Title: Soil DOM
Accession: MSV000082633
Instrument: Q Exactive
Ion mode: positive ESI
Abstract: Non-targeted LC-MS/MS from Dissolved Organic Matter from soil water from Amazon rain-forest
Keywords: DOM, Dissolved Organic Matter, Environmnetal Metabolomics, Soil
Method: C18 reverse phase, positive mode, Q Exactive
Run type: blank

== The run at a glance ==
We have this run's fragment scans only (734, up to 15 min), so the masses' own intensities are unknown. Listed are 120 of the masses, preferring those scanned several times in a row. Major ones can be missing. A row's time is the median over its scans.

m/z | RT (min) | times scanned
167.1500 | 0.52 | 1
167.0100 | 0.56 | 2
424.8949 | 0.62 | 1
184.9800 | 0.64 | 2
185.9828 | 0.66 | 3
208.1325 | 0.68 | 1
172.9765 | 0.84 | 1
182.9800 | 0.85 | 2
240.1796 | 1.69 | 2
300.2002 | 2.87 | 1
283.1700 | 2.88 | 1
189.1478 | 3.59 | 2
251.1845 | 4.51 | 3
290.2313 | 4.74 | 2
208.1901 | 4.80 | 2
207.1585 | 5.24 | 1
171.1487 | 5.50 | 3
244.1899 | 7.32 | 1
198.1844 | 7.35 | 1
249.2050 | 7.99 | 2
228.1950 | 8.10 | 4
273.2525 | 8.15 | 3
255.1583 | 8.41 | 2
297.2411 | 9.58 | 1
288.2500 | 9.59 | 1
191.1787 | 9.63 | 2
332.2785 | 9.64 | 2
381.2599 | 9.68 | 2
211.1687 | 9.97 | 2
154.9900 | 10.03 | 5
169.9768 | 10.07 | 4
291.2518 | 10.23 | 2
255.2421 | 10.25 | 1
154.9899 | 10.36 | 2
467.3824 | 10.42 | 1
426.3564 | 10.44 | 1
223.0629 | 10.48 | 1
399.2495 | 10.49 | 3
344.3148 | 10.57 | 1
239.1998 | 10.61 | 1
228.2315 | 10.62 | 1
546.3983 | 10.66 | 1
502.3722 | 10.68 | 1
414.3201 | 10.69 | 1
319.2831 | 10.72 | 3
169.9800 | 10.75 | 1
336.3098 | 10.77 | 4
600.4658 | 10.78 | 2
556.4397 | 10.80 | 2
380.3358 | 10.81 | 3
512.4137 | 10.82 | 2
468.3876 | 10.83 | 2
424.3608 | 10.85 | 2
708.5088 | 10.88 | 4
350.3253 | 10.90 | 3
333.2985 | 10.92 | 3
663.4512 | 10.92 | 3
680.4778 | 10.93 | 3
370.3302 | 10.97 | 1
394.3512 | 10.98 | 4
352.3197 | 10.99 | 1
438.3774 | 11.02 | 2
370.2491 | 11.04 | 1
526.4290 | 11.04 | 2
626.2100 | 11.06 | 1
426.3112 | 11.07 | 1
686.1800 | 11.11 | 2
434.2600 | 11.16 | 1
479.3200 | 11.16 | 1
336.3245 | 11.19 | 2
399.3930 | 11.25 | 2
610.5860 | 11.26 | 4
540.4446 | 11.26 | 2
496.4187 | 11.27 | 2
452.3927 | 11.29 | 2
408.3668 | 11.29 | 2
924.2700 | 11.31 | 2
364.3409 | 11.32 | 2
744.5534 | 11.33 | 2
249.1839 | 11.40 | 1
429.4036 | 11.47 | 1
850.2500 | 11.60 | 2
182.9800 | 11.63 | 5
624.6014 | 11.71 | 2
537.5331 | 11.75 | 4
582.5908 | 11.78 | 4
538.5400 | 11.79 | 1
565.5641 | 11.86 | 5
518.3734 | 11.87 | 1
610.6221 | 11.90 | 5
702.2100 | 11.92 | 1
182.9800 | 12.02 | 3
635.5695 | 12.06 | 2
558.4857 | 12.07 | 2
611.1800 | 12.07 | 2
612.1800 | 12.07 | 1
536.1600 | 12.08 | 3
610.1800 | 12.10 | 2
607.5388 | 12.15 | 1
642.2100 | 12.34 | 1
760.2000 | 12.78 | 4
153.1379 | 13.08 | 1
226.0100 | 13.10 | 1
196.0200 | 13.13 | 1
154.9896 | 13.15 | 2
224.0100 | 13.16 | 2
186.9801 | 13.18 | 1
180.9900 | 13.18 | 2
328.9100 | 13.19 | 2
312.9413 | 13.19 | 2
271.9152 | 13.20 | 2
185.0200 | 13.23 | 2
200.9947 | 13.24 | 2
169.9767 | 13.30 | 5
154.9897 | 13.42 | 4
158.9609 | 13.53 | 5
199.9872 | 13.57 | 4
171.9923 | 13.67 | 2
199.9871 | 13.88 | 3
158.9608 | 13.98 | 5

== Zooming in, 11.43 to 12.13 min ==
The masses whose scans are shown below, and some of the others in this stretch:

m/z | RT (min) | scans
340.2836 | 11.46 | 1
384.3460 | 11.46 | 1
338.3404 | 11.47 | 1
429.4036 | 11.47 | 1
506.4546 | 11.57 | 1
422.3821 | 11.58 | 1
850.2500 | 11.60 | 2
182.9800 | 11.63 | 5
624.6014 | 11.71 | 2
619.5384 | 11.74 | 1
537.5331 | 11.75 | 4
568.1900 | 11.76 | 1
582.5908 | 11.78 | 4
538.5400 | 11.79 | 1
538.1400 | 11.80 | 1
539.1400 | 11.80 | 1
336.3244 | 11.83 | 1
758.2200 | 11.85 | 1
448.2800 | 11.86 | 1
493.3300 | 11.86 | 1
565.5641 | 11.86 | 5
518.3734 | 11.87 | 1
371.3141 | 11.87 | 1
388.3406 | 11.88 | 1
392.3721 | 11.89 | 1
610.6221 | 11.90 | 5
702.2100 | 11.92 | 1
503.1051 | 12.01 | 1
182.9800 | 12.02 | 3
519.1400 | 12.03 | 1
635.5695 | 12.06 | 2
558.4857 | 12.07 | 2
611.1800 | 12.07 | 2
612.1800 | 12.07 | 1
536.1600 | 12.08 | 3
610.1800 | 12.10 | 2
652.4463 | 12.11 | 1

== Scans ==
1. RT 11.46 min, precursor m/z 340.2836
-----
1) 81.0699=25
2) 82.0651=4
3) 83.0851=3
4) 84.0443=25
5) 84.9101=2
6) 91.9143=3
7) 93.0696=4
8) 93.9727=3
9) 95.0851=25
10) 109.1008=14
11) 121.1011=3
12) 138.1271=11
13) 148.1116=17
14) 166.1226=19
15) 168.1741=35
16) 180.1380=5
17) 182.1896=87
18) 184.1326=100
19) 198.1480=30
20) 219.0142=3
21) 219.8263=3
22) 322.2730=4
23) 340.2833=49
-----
Ion formula C20H38NO3+; adduct and structure open.
Annotated peaks:
81.0699: C6H9+
82.0651: C5H8N+
84.0443: C4H6NO+
95.0851: C7H11+
109.1008: C8H13+
138.1271: C9H16N+
148.1116: C10H14N+
166.1226: C10H16NO+
168.1741: C11H22N+
180.1380: C11H18NO+
182.1896: C12H24N+
184.1326: C10H18NO2+
198.1480: C11H20NO2+
340.2833: C20H38NO3+ precursor

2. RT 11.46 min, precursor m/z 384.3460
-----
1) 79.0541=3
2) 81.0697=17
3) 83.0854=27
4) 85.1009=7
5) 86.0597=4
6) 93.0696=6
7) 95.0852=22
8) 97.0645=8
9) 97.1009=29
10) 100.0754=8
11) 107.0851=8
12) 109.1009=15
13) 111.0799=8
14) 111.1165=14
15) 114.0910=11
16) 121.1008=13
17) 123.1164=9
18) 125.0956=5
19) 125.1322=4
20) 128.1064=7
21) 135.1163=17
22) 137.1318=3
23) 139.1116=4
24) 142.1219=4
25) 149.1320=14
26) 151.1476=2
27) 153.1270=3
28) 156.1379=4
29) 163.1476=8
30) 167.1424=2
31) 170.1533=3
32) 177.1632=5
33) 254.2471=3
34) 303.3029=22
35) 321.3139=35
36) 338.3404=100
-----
Likely formula C23H45NO3 ([M+H]+, ion C23H46NO3+).
Annotated peaks:
81.0697: C6H9+
83.0854: C6H11+
85.1009: C6H13+
93.0696: C7H9+
95.0852: C7H11+
97.0645: C6H9O+
97.1009: C7H13+
100.0754: C5H10NO+
107.0851: C8H11+
109.1009: C8H13+
111.0799: C7H11O+
111.1165: C8H15+
114.0910: C6H12NO+
121.1008: C9H13+
123.1164: C9H15+
125.0956: C8H13O+
128.1064: C7H14NO+
135.1163: C10H15+
139.1116: C9H15O+
149.1320: C11H17+
156.1379: C9H18NO+
163.1476: C12H19+
177.1632: C13H21+
303.3029: C22H39+
321.3139: C22H41O+
338.3404: C22H44NO+
Possible structures for C23H45NO3 [M+H]+ (probability):
23-amino-23-oxotricosanoic acid, NC(=O)CCCCCCCCCCCCCCCCCCCCCC(=O)O: 0.14
other: 0.86

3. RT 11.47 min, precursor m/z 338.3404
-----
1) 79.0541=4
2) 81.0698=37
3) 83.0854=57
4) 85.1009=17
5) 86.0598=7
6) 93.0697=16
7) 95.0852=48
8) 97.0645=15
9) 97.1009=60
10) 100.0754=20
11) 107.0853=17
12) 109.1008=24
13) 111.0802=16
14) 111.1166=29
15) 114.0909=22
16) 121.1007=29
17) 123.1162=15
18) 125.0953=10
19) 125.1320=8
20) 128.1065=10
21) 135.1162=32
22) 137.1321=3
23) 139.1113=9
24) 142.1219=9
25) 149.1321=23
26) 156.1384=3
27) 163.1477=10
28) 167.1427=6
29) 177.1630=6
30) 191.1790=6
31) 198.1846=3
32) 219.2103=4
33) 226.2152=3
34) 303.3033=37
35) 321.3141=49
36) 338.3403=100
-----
Ion formula C22H44NO+; adduct and structure open. Class: Fatty Acyls.
Annotated peaks:
79.0541: C6H7+
81.0698: C6H9+
83.0854: C6H11+
85.1009: C6H13+
86.0598: C4H8NO+
93.0697: C7H9+
95.0852: C7H11+
97.0645: C6H9O+
97.1009: C7H13+
100.0754: C5H10NO+
107.0853: C8H11+
109.1008: C8H13+
111.0802: C7H11O+
111.1166: C8H15+
114.0909: C6H12NO+
121.1007: C9H13+
123.1162: C9H15+
125.0953: C8H13O+
125.1320: C9H17+
128.1065: C7H14NO+
135.1162: C10H15+
137.1321: C10H17+
139.1113: C9H15O+
142.1219: C8H16NO+
149.1321: C11H17+
156.1384: C9H18NO+
163.1477: C12H19+
167.1427: C11H19O+
177.1630: C13H21+
198.1846: C12H24NO+
226.2152: C14H28NO+
303.3033: C22H39+
321.3141: C22H41O+
338.3403: C22H44NO+ precursor

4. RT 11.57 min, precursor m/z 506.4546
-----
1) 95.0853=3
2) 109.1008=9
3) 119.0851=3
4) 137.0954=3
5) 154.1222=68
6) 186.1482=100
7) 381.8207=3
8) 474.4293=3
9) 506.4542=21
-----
Ion formula C32H60NO3+; adduct and structure open.
Annotated peaks:
109.1008: C8H13+
154.1222: C9H16NO+
186.1482: C10H20NO2+
506.4542: C32H60NO3+ precursor

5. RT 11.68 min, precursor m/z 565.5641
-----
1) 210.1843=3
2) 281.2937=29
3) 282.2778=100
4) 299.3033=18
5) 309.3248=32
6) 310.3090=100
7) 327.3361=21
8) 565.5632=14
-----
Ion formula C36H73N2O2+; adduct and structure open. Class: Fatty Acyls.
Annotated peaks:
281.2937: C18H37N2+
282.2778: C18H36NO+
299.3033: C18H39N2O+
309.3248: C20H41N2+
310.3090: C20H40NO+
327.3361: C20H43N2O+
565.5632: C36H73N2O2+ precursor

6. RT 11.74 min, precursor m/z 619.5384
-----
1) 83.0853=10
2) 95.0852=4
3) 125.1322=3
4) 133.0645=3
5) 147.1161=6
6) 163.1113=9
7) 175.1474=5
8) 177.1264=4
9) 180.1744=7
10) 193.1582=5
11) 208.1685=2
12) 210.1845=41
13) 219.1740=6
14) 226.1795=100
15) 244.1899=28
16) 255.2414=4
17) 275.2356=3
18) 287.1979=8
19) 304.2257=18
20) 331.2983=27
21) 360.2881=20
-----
Best ion formula, uncertain: C38H71N2O4+.
Annotated peaks:
83.0853: C6H11+
95.0852: C7H11+
147.1161: C11H15+
163.1113: C11H15O+
175.1474: C13H19+
180.1744: C12H22N+
193.1582: C13H21O+
210.1845: C13H24NO+
219.1740: C15H23O+
226.1795: C13H24NO2+
244.1899: C13H26NO3+
304.2257: C19H30NO2+
331.2983: C23H39O+
360.2881: C23H38NO2+

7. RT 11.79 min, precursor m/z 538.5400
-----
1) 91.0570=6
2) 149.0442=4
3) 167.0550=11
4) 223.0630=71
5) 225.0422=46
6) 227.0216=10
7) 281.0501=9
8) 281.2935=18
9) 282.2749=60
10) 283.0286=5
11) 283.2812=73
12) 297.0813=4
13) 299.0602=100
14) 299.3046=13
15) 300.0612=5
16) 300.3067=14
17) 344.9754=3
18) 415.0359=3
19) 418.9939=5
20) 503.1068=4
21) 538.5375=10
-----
Reads as siloxane background ion.

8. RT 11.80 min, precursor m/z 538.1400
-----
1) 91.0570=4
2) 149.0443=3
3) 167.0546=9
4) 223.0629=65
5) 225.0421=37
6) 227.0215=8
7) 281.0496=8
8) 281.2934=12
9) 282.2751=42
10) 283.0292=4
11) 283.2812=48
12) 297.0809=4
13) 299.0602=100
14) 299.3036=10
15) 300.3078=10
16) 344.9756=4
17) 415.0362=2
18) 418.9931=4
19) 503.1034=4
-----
Reads as siloxane background ion.

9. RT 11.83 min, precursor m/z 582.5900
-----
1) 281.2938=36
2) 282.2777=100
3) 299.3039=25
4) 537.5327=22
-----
Tentatively N-[2-(hexadecanoylamino)ethyl]octadecanamide, CCCCCCCCCCCCCCCCCC(=O)NCCNC(=O)CCCCCCCCCCCCCCC or a related isomer (C36H72N2O2, [M+NH4]+).
Annotated peaks:
281.2938: C18H37N2+
282.2777: C18H36NO+
299.3039: C18H39N2O+
537.5327: C34H69N2O2+

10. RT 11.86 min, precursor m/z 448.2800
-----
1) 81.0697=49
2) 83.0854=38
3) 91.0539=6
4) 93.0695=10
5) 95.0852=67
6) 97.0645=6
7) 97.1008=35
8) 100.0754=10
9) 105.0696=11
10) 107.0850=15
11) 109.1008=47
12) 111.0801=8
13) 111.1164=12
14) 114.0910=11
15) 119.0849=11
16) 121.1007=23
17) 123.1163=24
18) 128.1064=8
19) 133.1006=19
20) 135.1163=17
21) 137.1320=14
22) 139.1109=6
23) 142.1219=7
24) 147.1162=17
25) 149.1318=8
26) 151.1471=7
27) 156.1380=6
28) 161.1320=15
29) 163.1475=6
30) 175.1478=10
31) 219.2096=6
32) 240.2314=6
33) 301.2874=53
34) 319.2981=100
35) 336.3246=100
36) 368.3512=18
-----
No confident match or formula.

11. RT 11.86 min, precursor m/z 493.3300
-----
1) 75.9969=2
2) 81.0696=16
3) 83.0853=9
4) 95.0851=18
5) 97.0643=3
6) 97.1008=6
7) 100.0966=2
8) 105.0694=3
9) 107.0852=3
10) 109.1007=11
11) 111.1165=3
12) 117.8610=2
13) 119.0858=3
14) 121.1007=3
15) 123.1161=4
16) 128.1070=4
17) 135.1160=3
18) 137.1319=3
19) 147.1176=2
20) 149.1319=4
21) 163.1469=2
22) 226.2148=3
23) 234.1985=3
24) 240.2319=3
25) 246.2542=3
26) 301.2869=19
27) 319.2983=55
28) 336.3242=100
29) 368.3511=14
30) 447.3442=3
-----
Best ion formula, uncertain: C32H45O4+. Another ion of the same compound would help confirm this.
Annotated peaks:
81.0696: C6H9+
83.0853: C6H11+
95.0851: C7H11+
97.1008: C7H13+
109.1007: C8H13+
123.1161: C9H15+
149.1319: C11H17+
301.2869: C22H37+
319.2983: C22H39O+

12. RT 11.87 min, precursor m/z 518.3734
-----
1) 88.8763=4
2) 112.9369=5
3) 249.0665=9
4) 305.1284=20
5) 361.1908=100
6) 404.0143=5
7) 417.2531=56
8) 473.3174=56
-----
Ranked ion formulas (unconfirmed): C31H53NO3P+, score 0.15.

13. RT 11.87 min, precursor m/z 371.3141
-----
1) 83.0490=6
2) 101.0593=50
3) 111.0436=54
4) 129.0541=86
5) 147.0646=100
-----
Putatively Di(2-ethylhexyl) adipate (C22H42O4, [M+H]+): CCCCC(CC)COC(=O)CCCCC(=O)OCC(CC)CCCC Stereochemistry is not determined. Belongs to Lipids and lipid-like molecules > Fatty Acyls.
Annotated peaks:
101.0593: C5H9O2+
111.0436: C6H7O2+
129.0541: C6H9O3+
147.0646: C6H11O4+

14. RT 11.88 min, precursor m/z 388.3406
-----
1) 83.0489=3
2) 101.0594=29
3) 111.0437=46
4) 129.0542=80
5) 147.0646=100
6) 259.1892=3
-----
Elutes with scan 13, and together they fit one molecule, C22H42O4, as [M+H]+ there and [M+NH4]+ here. The ion is then C22H46NO4+.
Annotated peaks:
101.0594: C5H9O2+
111.0437: C6H7O2+
129.0542: C6H9O3+
147.0646: C6H11O4+

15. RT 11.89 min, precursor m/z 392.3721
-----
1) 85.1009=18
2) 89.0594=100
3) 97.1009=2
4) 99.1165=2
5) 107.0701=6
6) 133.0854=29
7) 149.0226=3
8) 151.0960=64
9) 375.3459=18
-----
Likely 2-[2-(2-hexadecoxyethoxy)ethoxy]ethanol, CCCCCCCCCCCCCCCCOCCOCCOCCO or a close isomer (C22H46O4, [M+NH4]+). Class: Organooxygen compounds.
Annotated peaks:
85.1009: C6H13+
107.0701: C4H11O3+
151.0960: C6H15O4+
375.3459: C22H47O4+

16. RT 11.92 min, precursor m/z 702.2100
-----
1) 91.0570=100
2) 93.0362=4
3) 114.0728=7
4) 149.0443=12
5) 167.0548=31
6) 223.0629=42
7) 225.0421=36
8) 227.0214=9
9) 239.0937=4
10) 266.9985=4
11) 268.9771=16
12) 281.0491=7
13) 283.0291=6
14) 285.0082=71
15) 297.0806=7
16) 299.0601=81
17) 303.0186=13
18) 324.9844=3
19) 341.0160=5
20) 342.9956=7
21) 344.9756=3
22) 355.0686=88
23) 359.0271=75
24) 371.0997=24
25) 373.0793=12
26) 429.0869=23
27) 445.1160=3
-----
Reads as siloxane background ion.

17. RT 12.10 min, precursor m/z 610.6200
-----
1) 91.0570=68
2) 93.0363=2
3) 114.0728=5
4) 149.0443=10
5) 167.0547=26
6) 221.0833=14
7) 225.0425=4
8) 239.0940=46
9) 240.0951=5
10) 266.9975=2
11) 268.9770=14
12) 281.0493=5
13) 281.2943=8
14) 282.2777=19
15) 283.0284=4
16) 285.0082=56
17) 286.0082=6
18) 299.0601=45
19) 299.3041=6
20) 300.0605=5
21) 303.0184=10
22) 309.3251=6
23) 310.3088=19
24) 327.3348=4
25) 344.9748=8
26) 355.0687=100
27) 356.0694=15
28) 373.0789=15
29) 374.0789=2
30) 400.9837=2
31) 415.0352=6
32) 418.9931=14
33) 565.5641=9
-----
Reads as siloxane background ion.

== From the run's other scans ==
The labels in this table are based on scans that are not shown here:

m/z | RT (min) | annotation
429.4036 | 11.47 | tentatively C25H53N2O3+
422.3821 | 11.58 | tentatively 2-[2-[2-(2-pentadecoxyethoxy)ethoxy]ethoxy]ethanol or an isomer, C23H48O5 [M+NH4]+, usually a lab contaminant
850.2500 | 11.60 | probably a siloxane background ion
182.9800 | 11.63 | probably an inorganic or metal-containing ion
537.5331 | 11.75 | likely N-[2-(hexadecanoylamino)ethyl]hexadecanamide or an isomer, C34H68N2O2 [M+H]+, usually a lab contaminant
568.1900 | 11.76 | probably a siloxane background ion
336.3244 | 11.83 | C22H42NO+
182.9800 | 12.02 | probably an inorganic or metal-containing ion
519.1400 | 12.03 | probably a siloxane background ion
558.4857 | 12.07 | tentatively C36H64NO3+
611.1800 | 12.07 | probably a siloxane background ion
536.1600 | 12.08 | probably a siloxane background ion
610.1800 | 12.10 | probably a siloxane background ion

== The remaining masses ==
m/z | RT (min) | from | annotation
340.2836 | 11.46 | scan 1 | C20H38NO3+
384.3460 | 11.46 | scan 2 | probably C23H45NO3 [M+H]+
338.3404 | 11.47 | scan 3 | C22H44NO+
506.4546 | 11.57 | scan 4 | C32H60NO3+
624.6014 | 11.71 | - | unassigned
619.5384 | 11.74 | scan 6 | tentatively C38H71N2O4+
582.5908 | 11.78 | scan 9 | tentatively N-[2-(hexadecanoylamino)ethyl]octadecanamide or an isomer, C36H72N2O2 [M+NH4]+, usually a lab contaminant
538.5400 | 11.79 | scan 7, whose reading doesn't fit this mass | unassigned
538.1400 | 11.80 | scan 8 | probably a siloxane background ion
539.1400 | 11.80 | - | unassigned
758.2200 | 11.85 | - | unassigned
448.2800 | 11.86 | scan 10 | unassigned
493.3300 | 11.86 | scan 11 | tentatively C32H45O4+
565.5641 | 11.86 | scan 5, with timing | probably [M+H]+ of the molecule that gives 582.5908 (tentatively N-[2-(hexadecanoylamino)ethyl]octadecanamide or an isomer), usually a lab contaminant
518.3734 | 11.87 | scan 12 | unassigned
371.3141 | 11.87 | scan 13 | putatively Di(2-ethylhexyl) adipate, C22H42O4 [M+H]+, usually a lab contaminant
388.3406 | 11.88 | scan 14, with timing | probably [M+NH4]+ of the molecule that gives 371.3141 (putatively Di(2-ethylhexyl) adipate), usually a lab contaminant
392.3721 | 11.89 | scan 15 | likely 2-[2-(2-hexadecoxyethoxy)ethoxy]ethanol or an isomer, C22H46O4 [M+NH4]+, usually a lab contaminant
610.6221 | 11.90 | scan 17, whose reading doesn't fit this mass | unassigned
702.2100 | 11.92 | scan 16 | probably a siloxane background ion
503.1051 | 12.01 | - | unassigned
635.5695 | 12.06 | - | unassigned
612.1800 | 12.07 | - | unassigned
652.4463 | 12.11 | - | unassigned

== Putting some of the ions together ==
- At 11.78 min, 2 masses probably come from one molecule, tentatively N-[2-(hexadecanoylamino)ethyl]octadecanamide or an isomer (C36H72N2O2), usually a lab contaminant: 582.5908 [M+NH4]+ and 565.5641 [M+H]+.
- At 11.87 min, 2 masses probably come from one molecule, putatively Di(2-ethylhexyl) adipate (C22H42O4), usually a lab contaminant: 371.3141 [M+H]+ and 388.3406 [M+NH4]+.